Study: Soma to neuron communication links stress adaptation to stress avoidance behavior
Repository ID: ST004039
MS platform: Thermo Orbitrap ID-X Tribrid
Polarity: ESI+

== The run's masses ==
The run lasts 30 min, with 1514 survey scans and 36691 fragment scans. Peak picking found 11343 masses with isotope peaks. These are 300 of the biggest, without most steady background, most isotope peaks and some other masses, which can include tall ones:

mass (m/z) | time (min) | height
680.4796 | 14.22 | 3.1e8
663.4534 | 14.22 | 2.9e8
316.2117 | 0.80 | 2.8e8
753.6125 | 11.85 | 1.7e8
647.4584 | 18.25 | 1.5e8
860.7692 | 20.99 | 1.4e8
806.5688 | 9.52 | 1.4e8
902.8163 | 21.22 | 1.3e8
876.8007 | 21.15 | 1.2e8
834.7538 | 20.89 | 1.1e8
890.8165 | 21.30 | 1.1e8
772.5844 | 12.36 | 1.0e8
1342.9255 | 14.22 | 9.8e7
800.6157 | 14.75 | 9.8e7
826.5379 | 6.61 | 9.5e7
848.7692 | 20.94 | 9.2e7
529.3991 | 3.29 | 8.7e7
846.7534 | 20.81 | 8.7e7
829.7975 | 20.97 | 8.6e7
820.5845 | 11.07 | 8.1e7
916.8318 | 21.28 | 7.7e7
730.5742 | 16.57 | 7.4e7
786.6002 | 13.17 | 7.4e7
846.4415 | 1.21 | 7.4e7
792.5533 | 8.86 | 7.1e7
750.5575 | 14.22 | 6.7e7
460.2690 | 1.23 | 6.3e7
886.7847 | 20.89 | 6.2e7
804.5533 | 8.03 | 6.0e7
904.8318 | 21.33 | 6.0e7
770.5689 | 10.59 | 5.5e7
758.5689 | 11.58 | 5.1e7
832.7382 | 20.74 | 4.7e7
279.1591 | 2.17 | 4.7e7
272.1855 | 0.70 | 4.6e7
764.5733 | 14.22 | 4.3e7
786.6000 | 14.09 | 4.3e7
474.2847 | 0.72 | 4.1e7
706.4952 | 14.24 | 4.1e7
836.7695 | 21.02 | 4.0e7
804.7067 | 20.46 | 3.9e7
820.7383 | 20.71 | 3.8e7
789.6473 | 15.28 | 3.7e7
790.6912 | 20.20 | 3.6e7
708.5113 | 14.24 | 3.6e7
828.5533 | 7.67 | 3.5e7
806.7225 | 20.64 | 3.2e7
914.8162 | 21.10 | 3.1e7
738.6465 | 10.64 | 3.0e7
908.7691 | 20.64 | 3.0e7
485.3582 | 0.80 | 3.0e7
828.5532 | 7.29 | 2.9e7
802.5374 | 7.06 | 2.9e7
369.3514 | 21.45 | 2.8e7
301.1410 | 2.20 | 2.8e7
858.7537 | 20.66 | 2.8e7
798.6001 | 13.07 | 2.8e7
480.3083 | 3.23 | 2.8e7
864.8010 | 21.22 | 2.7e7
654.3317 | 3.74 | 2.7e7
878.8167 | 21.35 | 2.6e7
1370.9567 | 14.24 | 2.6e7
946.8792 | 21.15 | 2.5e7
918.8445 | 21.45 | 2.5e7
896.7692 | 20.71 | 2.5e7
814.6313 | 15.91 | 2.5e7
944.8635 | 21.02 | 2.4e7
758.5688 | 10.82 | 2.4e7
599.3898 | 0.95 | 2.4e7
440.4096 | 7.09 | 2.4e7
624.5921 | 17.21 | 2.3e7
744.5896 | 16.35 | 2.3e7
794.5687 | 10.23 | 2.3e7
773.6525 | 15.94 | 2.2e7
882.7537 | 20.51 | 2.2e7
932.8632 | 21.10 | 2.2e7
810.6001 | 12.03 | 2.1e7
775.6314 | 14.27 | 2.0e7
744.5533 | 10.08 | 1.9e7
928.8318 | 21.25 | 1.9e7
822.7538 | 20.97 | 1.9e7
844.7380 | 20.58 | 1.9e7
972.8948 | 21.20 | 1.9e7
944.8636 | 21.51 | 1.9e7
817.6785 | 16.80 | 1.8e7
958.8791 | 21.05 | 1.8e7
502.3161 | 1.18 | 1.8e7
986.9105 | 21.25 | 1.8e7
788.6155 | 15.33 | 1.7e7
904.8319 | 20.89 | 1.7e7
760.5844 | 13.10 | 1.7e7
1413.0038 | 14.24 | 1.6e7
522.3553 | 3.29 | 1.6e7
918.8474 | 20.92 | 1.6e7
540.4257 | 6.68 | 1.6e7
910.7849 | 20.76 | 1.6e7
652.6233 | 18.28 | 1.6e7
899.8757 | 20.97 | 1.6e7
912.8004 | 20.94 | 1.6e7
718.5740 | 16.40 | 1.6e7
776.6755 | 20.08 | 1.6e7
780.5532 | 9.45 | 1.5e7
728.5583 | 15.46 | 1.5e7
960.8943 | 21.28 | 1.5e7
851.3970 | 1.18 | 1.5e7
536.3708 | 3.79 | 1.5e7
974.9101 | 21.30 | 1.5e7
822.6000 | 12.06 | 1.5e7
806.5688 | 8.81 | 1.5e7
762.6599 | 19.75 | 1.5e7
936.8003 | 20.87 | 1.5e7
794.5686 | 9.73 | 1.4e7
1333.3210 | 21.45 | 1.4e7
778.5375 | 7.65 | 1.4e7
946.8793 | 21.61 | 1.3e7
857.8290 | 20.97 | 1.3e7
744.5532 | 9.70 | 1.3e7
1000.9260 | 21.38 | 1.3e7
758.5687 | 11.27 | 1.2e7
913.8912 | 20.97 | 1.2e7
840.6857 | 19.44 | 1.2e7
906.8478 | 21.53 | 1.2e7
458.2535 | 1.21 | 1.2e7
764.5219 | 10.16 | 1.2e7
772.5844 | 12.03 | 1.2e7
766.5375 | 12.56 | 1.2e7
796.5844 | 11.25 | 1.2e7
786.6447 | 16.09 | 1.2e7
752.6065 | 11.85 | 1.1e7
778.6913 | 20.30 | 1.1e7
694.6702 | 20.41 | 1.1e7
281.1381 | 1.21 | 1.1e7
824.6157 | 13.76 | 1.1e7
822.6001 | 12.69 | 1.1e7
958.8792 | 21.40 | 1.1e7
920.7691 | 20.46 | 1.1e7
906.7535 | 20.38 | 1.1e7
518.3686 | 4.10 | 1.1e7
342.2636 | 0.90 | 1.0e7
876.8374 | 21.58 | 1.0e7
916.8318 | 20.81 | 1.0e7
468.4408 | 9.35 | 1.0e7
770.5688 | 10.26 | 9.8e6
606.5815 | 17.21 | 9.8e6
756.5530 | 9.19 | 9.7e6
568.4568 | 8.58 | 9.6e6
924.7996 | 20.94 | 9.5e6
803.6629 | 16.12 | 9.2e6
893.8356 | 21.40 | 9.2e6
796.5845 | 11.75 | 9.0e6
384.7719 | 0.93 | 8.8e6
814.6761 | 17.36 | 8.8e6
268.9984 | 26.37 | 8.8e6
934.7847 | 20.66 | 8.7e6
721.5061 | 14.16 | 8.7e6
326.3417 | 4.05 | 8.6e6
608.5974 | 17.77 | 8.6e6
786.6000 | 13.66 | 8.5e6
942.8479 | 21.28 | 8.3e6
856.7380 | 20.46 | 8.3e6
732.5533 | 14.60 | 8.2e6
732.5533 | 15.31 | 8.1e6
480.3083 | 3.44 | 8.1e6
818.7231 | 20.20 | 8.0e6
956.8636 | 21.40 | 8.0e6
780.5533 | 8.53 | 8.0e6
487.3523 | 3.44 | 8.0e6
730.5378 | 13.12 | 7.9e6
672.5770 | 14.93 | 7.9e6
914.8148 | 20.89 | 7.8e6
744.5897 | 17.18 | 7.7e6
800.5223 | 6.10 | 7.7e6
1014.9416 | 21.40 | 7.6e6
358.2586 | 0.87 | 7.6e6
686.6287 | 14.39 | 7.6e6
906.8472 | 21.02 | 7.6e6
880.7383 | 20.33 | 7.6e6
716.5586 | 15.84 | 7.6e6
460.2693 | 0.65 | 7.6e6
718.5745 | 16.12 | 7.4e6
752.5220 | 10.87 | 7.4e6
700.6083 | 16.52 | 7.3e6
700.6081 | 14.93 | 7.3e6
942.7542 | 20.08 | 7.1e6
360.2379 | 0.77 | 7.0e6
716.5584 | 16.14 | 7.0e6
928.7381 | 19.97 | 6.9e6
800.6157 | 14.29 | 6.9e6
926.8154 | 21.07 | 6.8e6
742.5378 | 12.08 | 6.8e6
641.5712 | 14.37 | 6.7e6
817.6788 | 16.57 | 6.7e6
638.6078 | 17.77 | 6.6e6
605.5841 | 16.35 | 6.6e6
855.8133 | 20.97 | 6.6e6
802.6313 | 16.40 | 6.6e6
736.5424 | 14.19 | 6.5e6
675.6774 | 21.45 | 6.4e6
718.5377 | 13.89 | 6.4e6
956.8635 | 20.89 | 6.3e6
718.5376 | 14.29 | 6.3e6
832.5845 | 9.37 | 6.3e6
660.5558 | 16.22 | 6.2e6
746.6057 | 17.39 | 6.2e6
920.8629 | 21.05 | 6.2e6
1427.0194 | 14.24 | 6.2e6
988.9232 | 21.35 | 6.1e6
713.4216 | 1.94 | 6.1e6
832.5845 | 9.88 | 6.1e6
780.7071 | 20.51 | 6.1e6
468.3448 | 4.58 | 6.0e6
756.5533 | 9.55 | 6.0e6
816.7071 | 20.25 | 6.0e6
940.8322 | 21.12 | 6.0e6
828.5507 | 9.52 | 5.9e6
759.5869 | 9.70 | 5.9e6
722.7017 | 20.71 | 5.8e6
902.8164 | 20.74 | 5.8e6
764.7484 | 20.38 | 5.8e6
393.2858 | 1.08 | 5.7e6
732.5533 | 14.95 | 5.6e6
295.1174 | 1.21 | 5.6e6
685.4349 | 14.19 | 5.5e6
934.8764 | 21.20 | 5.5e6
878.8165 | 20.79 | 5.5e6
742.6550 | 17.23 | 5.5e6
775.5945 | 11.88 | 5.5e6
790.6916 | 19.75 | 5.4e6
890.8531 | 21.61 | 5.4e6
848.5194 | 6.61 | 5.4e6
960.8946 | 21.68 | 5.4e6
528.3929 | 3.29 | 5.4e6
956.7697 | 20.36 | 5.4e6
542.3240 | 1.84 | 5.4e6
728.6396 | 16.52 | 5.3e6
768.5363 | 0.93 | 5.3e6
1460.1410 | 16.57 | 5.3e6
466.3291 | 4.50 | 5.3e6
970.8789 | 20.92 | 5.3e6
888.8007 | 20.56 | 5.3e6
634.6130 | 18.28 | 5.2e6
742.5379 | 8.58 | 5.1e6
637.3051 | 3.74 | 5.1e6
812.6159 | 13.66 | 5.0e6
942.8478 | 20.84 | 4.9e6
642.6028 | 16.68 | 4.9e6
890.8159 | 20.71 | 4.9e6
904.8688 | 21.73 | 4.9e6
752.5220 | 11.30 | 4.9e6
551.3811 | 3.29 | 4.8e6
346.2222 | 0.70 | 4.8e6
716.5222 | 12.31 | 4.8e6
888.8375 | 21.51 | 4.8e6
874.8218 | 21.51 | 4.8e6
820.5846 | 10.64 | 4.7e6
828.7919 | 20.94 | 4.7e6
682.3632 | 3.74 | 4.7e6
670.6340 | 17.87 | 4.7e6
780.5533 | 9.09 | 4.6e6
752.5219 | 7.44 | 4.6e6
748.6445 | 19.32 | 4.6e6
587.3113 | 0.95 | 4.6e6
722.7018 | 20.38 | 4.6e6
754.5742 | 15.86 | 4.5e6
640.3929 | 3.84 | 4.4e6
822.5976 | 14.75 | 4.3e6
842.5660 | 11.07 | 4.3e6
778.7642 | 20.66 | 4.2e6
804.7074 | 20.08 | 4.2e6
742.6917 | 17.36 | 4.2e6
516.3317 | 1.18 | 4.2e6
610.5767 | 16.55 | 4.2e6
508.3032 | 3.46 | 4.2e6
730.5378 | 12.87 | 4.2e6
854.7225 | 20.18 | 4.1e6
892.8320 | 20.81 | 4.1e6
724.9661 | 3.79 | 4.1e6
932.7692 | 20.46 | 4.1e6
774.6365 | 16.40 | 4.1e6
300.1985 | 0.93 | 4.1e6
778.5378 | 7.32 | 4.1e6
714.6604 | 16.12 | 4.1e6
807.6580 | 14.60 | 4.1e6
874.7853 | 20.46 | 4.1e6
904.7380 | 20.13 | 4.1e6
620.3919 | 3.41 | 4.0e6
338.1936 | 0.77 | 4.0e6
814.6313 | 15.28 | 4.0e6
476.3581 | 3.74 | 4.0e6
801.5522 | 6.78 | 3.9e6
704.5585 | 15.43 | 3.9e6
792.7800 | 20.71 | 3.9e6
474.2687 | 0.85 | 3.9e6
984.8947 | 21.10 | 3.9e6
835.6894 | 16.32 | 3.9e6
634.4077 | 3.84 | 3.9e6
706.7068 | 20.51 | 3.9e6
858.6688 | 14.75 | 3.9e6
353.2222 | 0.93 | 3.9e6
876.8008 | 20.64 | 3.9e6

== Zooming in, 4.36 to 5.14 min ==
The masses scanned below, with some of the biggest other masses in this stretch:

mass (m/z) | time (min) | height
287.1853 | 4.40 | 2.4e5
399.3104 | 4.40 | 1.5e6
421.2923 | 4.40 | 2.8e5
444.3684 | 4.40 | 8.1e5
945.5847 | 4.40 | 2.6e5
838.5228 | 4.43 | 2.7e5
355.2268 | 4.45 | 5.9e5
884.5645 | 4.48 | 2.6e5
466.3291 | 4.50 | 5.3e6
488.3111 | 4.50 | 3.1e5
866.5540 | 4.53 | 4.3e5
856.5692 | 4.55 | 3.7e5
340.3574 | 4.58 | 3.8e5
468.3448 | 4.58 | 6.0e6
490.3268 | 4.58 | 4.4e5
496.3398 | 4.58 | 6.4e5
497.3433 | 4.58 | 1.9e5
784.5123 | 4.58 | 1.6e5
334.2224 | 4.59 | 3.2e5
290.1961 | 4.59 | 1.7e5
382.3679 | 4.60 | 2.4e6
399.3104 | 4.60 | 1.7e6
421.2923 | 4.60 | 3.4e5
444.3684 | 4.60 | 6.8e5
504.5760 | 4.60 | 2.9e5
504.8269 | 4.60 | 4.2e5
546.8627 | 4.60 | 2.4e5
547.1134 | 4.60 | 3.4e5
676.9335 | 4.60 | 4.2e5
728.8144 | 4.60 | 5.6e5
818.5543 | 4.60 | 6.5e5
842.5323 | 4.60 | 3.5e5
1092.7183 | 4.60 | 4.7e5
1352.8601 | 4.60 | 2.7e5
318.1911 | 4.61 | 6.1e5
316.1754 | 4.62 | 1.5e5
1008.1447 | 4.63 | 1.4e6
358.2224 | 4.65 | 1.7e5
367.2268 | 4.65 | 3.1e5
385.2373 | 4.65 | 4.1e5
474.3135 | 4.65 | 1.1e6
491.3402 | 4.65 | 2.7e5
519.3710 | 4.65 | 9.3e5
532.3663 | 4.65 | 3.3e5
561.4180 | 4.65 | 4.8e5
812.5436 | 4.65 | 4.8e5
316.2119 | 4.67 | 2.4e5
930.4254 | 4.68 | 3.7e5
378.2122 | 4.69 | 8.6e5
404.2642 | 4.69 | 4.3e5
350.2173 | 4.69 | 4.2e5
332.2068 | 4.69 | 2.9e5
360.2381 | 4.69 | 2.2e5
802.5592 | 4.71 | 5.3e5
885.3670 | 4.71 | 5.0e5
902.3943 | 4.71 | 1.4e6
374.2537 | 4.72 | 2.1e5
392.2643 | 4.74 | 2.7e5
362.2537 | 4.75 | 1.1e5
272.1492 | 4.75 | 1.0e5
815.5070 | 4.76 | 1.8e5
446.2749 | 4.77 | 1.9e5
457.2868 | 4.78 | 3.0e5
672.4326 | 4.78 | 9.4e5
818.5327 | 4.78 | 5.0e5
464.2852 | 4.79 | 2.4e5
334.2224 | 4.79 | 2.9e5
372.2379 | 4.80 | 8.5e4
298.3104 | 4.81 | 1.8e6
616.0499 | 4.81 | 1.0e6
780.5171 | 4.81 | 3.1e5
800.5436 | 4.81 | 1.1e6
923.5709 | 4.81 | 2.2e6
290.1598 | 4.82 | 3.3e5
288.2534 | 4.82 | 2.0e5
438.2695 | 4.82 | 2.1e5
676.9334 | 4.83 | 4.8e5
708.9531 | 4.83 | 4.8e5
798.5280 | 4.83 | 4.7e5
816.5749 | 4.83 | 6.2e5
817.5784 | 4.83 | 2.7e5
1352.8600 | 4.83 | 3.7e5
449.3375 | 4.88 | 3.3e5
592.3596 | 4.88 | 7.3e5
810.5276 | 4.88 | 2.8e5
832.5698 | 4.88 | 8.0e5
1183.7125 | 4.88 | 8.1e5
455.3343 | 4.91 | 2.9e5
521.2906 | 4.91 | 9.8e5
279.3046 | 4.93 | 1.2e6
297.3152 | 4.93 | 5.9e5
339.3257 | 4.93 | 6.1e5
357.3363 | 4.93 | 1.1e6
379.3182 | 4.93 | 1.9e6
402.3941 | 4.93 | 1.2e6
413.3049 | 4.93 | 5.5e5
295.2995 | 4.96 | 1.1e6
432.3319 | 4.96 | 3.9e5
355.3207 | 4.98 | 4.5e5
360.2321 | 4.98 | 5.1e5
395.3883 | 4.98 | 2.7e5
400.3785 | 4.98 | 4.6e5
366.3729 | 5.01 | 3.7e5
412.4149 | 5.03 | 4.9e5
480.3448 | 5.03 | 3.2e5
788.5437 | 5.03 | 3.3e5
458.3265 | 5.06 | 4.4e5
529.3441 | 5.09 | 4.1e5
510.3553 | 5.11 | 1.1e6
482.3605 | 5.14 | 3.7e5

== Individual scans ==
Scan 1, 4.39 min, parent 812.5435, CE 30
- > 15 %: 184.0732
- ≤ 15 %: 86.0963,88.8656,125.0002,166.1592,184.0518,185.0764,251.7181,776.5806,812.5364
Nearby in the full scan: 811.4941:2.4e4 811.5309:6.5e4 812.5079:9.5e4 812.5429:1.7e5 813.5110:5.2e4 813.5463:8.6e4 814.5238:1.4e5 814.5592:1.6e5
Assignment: The ion is C44H79NO10P+.
Peak formulas, by exact mass: 812.5364 C44H79NO10P+ precursor; 184.0732 C5H15NO4P+

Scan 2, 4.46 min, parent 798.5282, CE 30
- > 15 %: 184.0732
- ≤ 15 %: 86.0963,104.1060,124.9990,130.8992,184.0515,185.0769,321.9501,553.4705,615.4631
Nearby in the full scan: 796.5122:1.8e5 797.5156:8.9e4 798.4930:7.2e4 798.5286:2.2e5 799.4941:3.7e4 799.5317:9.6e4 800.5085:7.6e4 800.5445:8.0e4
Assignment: Ion formula probably C43H77NO10P+. Likely class: Glycerophospholipids.
Peak formulas, by exact mass: 184.0732 C5H15NO4P+

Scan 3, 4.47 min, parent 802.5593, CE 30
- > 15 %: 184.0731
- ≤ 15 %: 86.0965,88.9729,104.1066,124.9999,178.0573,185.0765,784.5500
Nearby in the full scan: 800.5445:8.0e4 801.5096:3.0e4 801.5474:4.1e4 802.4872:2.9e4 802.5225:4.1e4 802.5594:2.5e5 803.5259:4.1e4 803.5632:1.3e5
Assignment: Ion formula probably C43H81NO10P+.
Peak formulas, by exact mass: 184.0731 C5H15NO4P+

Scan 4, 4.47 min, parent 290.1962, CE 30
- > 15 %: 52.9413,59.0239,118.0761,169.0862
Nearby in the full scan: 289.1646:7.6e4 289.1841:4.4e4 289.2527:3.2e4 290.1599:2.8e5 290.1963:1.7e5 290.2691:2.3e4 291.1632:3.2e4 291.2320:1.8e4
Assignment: Ion formula probably C14H28NO5+. A better scan would help confirm this. Some main peaks are unassigned, so the spectrum may be mixed. The spectrum may be mixed.

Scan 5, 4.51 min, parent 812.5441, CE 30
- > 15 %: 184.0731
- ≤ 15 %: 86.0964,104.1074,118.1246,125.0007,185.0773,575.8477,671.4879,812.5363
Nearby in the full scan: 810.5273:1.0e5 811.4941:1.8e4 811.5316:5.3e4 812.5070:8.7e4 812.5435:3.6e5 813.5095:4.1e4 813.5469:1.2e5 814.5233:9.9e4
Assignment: The ion is C44H79NO10P+. Likely class: Glycerophospholipids.
Peak formulas, by exact mass: 812.5363 C44H79NO10P+ precursor; 184.0731 C5H15NO4P+

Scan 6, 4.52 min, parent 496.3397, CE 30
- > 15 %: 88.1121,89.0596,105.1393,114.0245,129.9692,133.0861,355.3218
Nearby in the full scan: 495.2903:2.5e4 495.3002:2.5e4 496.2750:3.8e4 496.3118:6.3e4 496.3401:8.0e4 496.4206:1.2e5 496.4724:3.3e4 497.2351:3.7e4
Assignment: The ion is C24H51NO7P+. Likely class: Glycerophospholipids.
Peak formulas, by exact mass: 129.9692 C3HNO3P+; 88.1121 C5H14N+

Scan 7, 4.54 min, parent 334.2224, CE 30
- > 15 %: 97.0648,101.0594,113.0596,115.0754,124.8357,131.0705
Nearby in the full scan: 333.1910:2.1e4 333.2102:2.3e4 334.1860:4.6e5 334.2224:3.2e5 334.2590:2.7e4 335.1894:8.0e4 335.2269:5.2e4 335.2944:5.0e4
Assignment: The ion is C16H32NO6+.
Peak formulas, by exact mass: 131.0705 C6H11O3+; 115.0754 C6H11O2+; 113.0596 C6H9O2+; 101.0594 C5H9O2+; 97.0648 C6H9O+

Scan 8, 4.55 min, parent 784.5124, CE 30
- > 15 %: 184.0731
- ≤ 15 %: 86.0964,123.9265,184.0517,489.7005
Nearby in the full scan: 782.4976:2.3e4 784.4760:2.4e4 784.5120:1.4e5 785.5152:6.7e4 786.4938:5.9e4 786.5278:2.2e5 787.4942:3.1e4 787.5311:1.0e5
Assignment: The ion is C42H75NO10P+.
Peak formulas, by exact mass: 184.0731 C5H15NO4P+; 86.0964 C5H12N+

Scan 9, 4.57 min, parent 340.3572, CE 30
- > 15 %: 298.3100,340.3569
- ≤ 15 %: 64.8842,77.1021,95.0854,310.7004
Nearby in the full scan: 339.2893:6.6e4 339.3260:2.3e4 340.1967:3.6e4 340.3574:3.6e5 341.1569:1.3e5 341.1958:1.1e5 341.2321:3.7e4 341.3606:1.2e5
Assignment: The ion is C22H46NO+.
Peak formulas, by exact mass: 340.3569 C22H46NO+ precursor; 298.3100 C19H40NO+ (loss of C3H6); 95.0854 C7H11+

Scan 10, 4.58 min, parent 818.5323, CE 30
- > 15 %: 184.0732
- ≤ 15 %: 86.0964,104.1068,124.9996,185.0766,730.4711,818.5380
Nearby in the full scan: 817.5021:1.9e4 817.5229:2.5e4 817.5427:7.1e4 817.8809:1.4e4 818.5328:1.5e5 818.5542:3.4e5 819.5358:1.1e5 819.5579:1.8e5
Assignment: Lipid PC 38:8;O (C46H76NO9P, [M+H]+); chains and positions are not fixed.
Peak formulas, by exact mass: 818.5380 C46H77NO9P+ precursor; 184.0732 C5H15NO4P+

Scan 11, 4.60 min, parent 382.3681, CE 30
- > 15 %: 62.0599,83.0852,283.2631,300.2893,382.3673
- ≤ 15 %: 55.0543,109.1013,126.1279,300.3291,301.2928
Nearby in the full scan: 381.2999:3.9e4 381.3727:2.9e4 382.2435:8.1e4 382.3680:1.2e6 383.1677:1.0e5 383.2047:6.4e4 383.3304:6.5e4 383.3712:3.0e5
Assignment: N-acylethanolamine; NAE 22:1; C24H47NO2; [M+H]+.
Peak formulas, by exact mass: 382.3673 C24H48NO2+ precursor; 300.2893 C18H38NO2+ (loss of C6H10); 283.2631 C18H35O2+ (loss of C6H13N); 126.1279 C8H16N+; 83.0852 C6H11+; 62.0599 C2H8NO+; 55.0543 C4H7+

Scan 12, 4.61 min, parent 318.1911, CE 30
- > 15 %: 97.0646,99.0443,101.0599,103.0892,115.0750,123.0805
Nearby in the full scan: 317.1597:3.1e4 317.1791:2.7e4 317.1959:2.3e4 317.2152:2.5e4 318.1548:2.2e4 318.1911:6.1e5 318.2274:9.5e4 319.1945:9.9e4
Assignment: Ion C15H28NO6+, likely [M+NH4]+ of C15H24O6; structure open.
Peak formulas, by exact mass: 123.0805 C8H11O+ (loss of C7H17NO5); 115.0750 C6H11O2+; 101.0599 C5H9O2+; 99.0443 C5H7O2+; 97.0646 C6H9O+

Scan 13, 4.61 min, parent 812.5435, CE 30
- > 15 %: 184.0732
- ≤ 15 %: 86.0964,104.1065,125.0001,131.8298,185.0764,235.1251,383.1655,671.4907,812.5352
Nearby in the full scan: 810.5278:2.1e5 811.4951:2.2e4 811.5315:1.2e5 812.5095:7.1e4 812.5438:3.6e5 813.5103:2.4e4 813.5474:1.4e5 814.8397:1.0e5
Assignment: The ion is C44H79NO10P+.
Peak formulas, by exact mass: 812.5352 C44H79NO10P+ precursor; 184.0732 C5H15NO4P+

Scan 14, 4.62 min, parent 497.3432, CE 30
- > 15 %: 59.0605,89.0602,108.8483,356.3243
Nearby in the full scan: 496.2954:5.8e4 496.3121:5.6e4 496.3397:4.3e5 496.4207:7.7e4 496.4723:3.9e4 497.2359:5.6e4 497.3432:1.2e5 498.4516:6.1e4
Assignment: The ion is C24H51NO7P+. What was isolated is the M+1 isotope of that ion.

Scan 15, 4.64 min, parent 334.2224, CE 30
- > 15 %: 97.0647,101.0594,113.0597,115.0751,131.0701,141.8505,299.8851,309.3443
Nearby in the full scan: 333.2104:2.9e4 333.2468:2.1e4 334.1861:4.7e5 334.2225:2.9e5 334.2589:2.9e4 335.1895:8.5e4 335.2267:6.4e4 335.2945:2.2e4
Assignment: The ion is C16H32NO6+.
Peak formulas, by exact mass: 131.0701 C6H11O3+; 115.0751 C6H11O2+; 113.0597 C6H9O2+; 101.0594 C5H9O2+; 97.0647 C6H9O+

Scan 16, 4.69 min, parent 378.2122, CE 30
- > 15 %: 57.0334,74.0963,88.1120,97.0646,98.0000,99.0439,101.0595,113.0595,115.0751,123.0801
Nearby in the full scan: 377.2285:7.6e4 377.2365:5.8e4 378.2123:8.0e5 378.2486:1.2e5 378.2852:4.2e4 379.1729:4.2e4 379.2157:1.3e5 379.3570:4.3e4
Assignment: Ion formula probably C17H32NO8+.
Peak formulas, by exact mass: 123.0801 C8H11O+; 115.0751 C6H11O2+; 113.0595 C6H9O2+; 101.0595 C5H9O2+; 99.0439 C5H7O2+; 98.0000 C4H2O3+•; 97.0646 C6H9O+; 57.0334 C3H5O+

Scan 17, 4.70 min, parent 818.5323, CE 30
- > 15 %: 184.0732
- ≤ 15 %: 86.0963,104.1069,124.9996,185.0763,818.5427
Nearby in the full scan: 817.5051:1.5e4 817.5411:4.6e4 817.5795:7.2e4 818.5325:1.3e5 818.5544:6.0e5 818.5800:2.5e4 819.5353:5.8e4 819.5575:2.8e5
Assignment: Lipid PC 38:8;O (C46H76NO9P, [M+H]+); chains and positions are not fixed.
Peak formulas, by exact mass: 184.0732 C5H15NO4P+; 86.0963 C5H12N+

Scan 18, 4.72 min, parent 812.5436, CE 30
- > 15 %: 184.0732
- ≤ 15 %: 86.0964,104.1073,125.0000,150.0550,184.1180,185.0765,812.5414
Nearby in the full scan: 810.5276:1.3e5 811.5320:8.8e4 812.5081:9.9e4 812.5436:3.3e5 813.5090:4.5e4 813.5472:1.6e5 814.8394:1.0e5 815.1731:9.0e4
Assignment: The ion is C44H79NO10P+.
Peak formulas, by exact mass: 812.5414 C44H79NO10P+ precursor; 184.0732 C5H15NO4P+

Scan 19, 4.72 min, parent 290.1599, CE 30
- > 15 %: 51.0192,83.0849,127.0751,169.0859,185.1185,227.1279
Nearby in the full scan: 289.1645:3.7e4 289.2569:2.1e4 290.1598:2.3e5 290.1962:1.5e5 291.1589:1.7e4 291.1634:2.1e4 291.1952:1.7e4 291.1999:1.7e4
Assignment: Ion C13H24NO6+, likely [M+NH4]+ of C13H20O6; structure open.
Peak formulas, by exact mass: 227.1279 C12H19O4+ (loss of CH5NO2); 169.0859 C9H13O3+ (loss of C4H11NO3); 127.0751 C7H11O2+ (loss of C6H13NO4); 83.0849 C6H11+

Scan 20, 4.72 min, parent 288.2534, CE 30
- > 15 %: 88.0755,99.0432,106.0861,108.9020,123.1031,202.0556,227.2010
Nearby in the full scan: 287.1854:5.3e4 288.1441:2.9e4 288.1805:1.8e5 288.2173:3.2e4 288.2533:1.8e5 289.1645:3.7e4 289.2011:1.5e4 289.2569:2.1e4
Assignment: Lauryl diethanolamide, CCCCCCCCCCCC(=O)N(CCO)CCO or a close isomer (C16H33NO3, [M+H]+).
Peak formulas, by exact mass: 227.2010 C14H27O2+ (loss of C2H7NO); 106.0861 C4H12NO2+ (loss of C12H22O); 99.0432 C5H7O2+; 88.0755 C4H10NO+
Candidates for C16H33NO3 [M+H]+, with the chance of each: Lauryl diethanolamide, CCCCCCCCCCCC(=O)N(CCO)CCO: 15%; not listed: 85%

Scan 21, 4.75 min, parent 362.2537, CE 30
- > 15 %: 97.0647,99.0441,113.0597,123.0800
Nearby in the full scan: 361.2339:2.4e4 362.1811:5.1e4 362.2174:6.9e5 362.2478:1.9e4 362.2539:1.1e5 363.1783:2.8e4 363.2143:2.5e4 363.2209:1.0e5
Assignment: The ion is C18H36NO6+.
Peak formulas, by exact mass: 123.0800 C8H11O+; 113.0597 C6H9O2+; 99.0441 C5H7O2+; 97.0647 C6H9O+

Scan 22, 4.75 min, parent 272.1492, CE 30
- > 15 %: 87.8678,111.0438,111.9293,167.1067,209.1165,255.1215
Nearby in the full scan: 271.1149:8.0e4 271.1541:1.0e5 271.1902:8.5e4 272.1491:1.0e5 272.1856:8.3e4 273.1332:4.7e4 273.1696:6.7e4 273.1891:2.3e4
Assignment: Ion formula probably C13H22NO5+.
Peak formulas, by exact mass: 255.1215 C13H19O5+ (loss of NH3); 209.1165 C12H17O3+ (loss of CH5NO2); 167.1067 C10H15O2+ (loss of C3H7NO3); 111.0438 C6H7O2+ (loss of C7H15NO3)

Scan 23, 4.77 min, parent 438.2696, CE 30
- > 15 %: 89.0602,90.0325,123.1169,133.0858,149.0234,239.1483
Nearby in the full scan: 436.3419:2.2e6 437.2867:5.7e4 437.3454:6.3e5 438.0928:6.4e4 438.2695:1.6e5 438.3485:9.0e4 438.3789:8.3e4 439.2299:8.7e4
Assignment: Ion formula probably C20H40NO9+. Another ion of the same compound would help confirm this. The spectrum may be mixed.
Peak formulas, by exact mass: 239.1483 C10H23O6+ (loss of C10H17NO3); 149.0234 C8H5O3+; 133.0858 C6H13O3+; 123.1169 C9H15+; 89.0602 C4H9O2+

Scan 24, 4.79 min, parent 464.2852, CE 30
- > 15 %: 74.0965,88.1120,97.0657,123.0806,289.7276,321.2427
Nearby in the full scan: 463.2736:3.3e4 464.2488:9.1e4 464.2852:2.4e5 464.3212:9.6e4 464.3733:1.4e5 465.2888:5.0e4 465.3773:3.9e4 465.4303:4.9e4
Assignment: Low-mass fragments fit 123.0806 C8H11O+, 88.1120 C5H14N+, 74.0965 C4H12N+. No formula scored well. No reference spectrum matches. The spectrum may be mixed.

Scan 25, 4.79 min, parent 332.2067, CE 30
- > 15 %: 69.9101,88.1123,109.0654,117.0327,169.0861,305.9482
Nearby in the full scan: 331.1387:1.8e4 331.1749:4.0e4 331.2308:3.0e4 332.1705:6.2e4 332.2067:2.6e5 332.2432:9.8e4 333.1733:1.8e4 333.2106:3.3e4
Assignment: Ion formula probably C16H30NO6+. Another ion of the same compound would help confirm this.
Peak formulas, by exact mass: 169.0861 C9H13O3+ (loss of C7H17NO3); 117.0327 C8H5O+; 109.0654 C7H9O+; 88.1123 C5H14N+

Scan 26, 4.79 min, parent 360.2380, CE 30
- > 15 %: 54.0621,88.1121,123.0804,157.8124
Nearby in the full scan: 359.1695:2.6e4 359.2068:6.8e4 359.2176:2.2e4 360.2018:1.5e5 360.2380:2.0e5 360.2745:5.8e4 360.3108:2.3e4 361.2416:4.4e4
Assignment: Ion formula probably C18H34NO6+. A better scan would help confirm this. The spectrum may be mixed.
Peak formulas, by exact mass: 123.0804 C8H11O+; 88.1121 C5H14N+

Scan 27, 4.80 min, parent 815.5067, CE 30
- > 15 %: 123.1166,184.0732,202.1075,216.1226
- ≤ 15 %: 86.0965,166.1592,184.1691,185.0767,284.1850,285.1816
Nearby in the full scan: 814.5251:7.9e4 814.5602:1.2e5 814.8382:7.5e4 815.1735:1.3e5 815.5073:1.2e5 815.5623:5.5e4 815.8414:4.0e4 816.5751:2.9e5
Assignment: Low-mass fragments fit 166.1592 C11H20N+, 123.1166 C9H15+, 86.0965 C5H12N+. No formula scored well. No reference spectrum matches. The spectrum may be mixed.

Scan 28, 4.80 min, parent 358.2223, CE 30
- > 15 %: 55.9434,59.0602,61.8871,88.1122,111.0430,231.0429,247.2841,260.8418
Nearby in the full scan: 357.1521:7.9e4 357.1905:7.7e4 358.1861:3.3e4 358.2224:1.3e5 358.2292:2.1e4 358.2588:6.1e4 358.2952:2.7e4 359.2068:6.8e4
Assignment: Ion formula probably C18H32NO6+. A better scan would help confirm this. Some main peaks are unassigned, so the spectrum may be mixed. The spectrum may be mixed.

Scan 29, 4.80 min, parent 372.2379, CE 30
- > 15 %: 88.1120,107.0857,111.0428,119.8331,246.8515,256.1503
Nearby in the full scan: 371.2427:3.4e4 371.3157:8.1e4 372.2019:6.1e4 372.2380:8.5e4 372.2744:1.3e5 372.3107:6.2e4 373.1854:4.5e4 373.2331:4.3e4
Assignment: Low-mass fragments fit 107.0857 C8H11+, 88.1120 C5H14N+. No formula scored well. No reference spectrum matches. The spectrum may be mixed.

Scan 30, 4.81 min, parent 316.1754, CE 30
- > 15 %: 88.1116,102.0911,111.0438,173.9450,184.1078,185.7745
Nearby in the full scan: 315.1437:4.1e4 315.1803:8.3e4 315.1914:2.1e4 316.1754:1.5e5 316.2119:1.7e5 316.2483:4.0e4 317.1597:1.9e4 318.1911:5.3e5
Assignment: Ion formula probably C15H26NO6+. The spectrum may be mixed.
Peak formulas, by exact mass: 111.0438 C6H7O2+; 102.0911 C5H12NO+; 88.1116 C5H14N+

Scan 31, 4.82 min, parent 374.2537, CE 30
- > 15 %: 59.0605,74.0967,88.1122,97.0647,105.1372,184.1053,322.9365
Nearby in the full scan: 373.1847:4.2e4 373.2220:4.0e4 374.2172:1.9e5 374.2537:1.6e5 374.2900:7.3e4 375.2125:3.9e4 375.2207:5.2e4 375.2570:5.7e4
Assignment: Ion formula probably C19H36NO6+. A better scan would help confirm this. Some main peaks are unassigned, so the spectrum may be mixed. The spectrum may be mixed.

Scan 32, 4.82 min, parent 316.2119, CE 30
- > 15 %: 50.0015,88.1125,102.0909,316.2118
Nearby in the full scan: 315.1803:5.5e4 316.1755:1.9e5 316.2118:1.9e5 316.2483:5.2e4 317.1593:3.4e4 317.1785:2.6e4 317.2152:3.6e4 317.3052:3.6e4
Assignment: Ion formula probably C16H30NO5+. The spectrum may be mixed.
Peak formulas, by exact mass: 316.2118 C16H30NO5+ precursor; 102.0909 C5H12NO+; 88.1125 C5H14N+; 50.0015 C3N+

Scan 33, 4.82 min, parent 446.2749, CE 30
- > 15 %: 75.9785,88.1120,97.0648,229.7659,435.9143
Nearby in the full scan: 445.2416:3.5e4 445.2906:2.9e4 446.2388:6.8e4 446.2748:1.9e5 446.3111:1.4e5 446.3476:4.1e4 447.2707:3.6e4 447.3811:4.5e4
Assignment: Low-mass fragments fit 97.0648 C6H9O+, 88.1120 C5H14N+. No formula scored well. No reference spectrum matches. The spectrum may be mixed.

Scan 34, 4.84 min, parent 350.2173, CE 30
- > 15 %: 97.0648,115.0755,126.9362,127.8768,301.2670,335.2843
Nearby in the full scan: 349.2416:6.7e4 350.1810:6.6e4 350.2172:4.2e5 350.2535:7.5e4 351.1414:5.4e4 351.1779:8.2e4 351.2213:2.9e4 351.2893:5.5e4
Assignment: Ion formula probably C16H32NO7+. A better scan would help confirm this. Some main peaks are unassigned, so the spectrum may be mixed.

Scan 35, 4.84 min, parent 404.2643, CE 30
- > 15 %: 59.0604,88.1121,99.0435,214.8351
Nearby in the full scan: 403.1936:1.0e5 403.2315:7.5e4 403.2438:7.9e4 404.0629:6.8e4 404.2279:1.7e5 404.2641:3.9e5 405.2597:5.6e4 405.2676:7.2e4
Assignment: Ion formula probably C20H38NO7+. A better scan would help confirm this.
Peak formulas, by exact mass: 99.0435 C5H7O2+; 88.1121 C5H14N+

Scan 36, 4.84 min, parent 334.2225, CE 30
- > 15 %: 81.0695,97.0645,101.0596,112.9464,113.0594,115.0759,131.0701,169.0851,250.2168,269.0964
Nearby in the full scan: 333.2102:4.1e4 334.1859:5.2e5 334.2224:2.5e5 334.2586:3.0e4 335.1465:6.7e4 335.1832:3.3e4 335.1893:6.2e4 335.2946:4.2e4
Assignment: Ion C16H32NO6+, likely [M+NH4]+ of C16H28O6; structure open. The spectrum may be mixed.
Peak formulas, by exact mass: 169.0851 C9H13O3+; 131.0701 C6H11O3+; 115.0759 C6H11O2+; 113.0594 C6H9O2+; 101.0596 C5H9O2+; 97.0645 C6H9O+; 81.0695 C6H9+

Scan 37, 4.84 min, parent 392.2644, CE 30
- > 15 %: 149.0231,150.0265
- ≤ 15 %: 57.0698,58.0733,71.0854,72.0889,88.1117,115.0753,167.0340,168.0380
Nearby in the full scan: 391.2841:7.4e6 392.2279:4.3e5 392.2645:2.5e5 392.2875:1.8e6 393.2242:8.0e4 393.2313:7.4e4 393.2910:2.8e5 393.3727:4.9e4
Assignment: Ion formula probably C19H38NO7+. Another ion of the same compound would help confirm this. The spectrum may be mixed.
Peak formulas, by exact mass: 167.0340 C8H7O4+; 149.0231 C8H5O3+; 71.0854 C5H11+; 57.0698 C4H9+

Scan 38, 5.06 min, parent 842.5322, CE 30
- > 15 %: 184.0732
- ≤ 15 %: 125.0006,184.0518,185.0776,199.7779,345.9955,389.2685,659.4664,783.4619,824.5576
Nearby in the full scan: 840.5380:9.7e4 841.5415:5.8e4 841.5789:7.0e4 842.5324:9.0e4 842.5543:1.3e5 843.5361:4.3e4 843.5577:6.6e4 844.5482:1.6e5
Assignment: The ion is C46H78NNaO9P+. Another ion of the same compound would help confirm this.
Peak formulas, by exact mass: 659.4664 C43H63O5+

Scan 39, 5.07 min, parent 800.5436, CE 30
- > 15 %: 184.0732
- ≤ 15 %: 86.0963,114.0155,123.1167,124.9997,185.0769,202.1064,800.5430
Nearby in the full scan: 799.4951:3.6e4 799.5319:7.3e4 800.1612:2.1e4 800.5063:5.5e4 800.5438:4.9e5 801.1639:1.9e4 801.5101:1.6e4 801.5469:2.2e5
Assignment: Ion C43H79NO10P+, likely [M+H]+ of C43H78NO10P; structure open.
Peak formulas, by exact mass: 800.5430 C43H79NO10P+ precursor; 184.0732 C5H15NO4P+

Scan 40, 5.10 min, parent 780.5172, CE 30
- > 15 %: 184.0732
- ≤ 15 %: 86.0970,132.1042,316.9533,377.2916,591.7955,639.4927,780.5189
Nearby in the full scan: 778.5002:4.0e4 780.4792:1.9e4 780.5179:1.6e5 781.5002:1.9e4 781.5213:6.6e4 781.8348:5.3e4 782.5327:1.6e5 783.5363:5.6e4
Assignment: Ion formula probably C43H75NO9P+.
Peak formulas, by exact mass: 780.5189 C43H75NO9P+ precursor; 184.0732 C5H15NO4P+

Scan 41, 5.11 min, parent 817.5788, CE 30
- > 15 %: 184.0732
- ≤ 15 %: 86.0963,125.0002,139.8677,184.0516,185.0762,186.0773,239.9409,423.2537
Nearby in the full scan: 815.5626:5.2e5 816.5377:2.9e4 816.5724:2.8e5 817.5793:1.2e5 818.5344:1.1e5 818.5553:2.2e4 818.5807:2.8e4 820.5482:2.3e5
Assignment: Likely the lipid PC 36:3;O2 (C44H82NO10P, [M+H]+). What was isolated is the M+1 isotope of that ion.

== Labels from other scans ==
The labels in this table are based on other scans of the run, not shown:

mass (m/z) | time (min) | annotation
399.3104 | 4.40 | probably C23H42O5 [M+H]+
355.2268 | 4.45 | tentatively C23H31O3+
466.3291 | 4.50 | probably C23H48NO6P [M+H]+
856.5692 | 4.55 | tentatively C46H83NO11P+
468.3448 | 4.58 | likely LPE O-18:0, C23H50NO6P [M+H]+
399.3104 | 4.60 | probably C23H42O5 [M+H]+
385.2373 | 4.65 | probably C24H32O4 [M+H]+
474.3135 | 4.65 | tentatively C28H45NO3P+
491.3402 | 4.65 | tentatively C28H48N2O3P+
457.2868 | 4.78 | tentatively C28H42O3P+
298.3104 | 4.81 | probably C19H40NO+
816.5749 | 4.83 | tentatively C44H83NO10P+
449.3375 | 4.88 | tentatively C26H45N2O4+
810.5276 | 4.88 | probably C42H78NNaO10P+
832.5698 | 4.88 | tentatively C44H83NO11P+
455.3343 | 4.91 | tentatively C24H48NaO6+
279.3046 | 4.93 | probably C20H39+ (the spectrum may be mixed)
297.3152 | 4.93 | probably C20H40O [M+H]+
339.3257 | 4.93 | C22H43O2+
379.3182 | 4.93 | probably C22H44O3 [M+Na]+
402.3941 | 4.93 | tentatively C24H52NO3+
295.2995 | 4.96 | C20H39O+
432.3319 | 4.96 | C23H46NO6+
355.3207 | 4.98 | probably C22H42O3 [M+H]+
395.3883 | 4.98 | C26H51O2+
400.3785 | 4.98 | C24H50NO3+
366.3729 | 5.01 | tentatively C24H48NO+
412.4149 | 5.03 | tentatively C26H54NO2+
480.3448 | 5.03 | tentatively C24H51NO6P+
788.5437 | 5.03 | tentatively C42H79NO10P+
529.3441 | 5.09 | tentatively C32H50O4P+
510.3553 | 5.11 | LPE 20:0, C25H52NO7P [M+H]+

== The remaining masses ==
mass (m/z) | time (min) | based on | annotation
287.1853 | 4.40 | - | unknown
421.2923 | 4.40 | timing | probably [M+Na]+ of the molecule that gives 399.3104 (C23H42O5)
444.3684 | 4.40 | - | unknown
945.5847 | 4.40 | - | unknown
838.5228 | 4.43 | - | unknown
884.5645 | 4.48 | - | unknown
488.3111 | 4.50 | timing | probably [M+Na]+ of the molecule that gives 466.3291 (C23H48NO6P)
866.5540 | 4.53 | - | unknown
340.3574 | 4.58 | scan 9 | C22H46NO+
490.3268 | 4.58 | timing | probably [M+Na]+ of the molecule that gives 468.3448 (likely LPE O-18:0)
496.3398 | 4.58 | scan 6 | C24H51NO7P+
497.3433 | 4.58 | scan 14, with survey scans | probably an isotope peak of 496.3398
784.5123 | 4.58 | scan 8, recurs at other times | C42H75NO10P+ (perhaps background, or a peak's tail)
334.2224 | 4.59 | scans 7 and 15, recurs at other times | C16H32NO6+ (perhaps background, or a peak's tail)
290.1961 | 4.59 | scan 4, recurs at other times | tentatively C14H28NO5+ (the spectrum may be mixed) (perhaps background, or a peak's tail)
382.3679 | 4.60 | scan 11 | NAE 22:1, C24H47NO2 [M+H]+
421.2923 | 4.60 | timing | probably [M+Na]+ of the molecule that gives 399.3104 (C23H42O5)
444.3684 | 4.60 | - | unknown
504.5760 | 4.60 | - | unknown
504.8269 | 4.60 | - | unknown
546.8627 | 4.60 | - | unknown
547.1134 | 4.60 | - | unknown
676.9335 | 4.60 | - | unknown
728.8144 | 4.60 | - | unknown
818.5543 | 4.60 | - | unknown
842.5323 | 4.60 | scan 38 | probably C46H78NNaO9P+
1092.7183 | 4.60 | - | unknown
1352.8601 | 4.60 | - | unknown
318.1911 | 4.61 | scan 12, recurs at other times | probably C15H24O6 [M+NH4]+ (perhaps background, or a peak's tail)
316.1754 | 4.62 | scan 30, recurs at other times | tentatively C15H26NO6+ (the spectrum may be mixed) (perhaps background, or a peak's tail)
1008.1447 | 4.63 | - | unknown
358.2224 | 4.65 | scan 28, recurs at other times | tentatively C18H32NO6+ (the spectrum may be mixed) (perhaps background, or a peak's tail)
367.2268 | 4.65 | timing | probably [M+H-H2O]+ of the molecule that gives 385.2373 (C24H32O4)
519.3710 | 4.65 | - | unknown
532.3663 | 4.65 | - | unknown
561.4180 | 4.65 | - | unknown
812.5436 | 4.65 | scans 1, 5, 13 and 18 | C44H79NO10P+
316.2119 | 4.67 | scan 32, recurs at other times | tentatively C16H30NO5+ (the spectrum may be mixed) (perhaps background, or a peak's tail)
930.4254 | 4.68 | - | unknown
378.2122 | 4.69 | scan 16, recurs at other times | tentatively C17H32NO8+ (perhaps background, or a peak's tail)
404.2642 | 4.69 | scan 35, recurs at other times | tentatively C20H38NO7+ (perhaps background, or a peak's tail)
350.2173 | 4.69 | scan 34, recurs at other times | tentatively C16H32NO7+ (the spectrum may be mixed) (perhaps background, or a peak's tail)
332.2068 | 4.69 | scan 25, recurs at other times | tentatively C16H30NO6+ (perhaps background, or a peak's tail)
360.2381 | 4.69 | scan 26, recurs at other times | tentatively C18H34NO6+ (the spectrum may be mixed) (perhaps background, or a peak's tail)
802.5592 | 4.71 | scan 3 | tentatively C43H81NO10P+
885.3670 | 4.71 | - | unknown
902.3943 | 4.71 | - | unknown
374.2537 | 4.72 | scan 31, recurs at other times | tentatively C19H36NO6+ (the spectrum may be mixed) (perhaps background, or a peak's tail)
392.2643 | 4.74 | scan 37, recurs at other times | tentatively C19H38NO7+ (the spectrum may be mixed) (perhaps background, or a peak's tail)
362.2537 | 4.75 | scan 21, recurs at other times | C18H36NO6+ (perhaps background, or a peak's tail)
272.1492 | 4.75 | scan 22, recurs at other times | tentatively C13H22NO5+ (perhaps background, or a peak's tail)
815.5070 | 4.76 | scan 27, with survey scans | probably an isotope peak of 814.8391
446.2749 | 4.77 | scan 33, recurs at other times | unknown (perhaps background, or a peak's tail)
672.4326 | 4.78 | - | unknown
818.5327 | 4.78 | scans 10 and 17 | PC 38:8;O, C46H76NO9P [M+H]+
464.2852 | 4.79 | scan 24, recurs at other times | unknown (perhaps background, or a peak's tail)
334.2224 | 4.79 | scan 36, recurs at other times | probably C16H28O6 [M+NH4]+ (the spectrum may be mixed) (perhaps background, or a peak's tail)
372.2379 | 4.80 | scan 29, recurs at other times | unknown (perhaps background, or a peak's tail)
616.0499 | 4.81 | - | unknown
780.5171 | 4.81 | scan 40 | tentatively C43H75NO9P+
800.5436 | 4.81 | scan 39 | probably C43H78NO10P [M+H]+
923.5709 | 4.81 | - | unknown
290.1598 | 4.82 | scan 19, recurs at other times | probably C13H20O6 [M+NH4]+ (perhaps background, or a peak's tail)
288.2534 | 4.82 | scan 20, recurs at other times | Lauryl diethanolamide or an isomer, C16H33NO3 [M+H]+, usually a lab contaminant (perhaps background, or a peak's tail)
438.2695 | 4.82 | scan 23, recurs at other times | tentatively C20H40NO9+ (the spectrum may be mixed) (perhaps background, or a peak's tail)
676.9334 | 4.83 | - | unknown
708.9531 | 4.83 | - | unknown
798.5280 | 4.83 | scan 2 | tentatively C43H77NO10P+
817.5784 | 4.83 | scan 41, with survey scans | probably an isotope peak of 816.5749
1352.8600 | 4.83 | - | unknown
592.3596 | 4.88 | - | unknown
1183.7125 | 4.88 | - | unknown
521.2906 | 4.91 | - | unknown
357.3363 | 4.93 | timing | probably [M+H]+ of the molecule that gives 379.3182 (C22H44O3)
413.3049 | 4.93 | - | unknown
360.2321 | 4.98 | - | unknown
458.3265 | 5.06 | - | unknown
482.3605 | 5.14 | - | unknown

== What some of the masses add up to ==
- At 4.40 min, 2 masses probably come from one molecule, C23H42O5: 399.3104 [M+H]+ and 421.2923 [M+Na]+.
- At 4.50 min, 2 masses probably come from one molecule, C23H48NO6P: 466.3291 [M+H]+ and 488.3111 [M+Na]+.
- At 4.58 min, 2 masses probably come from one molecule, likely LPE O-18:0 (C23H50NO6P): 468.3448 [M+H]+ and 490.3268 [M+Na]+.
- At 4.60 min, 2 masses probably come from one molecule, C23H42O5: 399.3104 [M+H]+ and 421.2923 [M+Na]+.
- At 4.65 min, 2 masses probably come from one molecule, C24H32O4: 385.2373 [M+H]+ and 367.2268 [M+H-H2O]+.
- At 4.93 min, 2 masses probably come from one molecule, C22H44O3: 379.3182 [M+Na]+ and 357.3363 [M+H]+.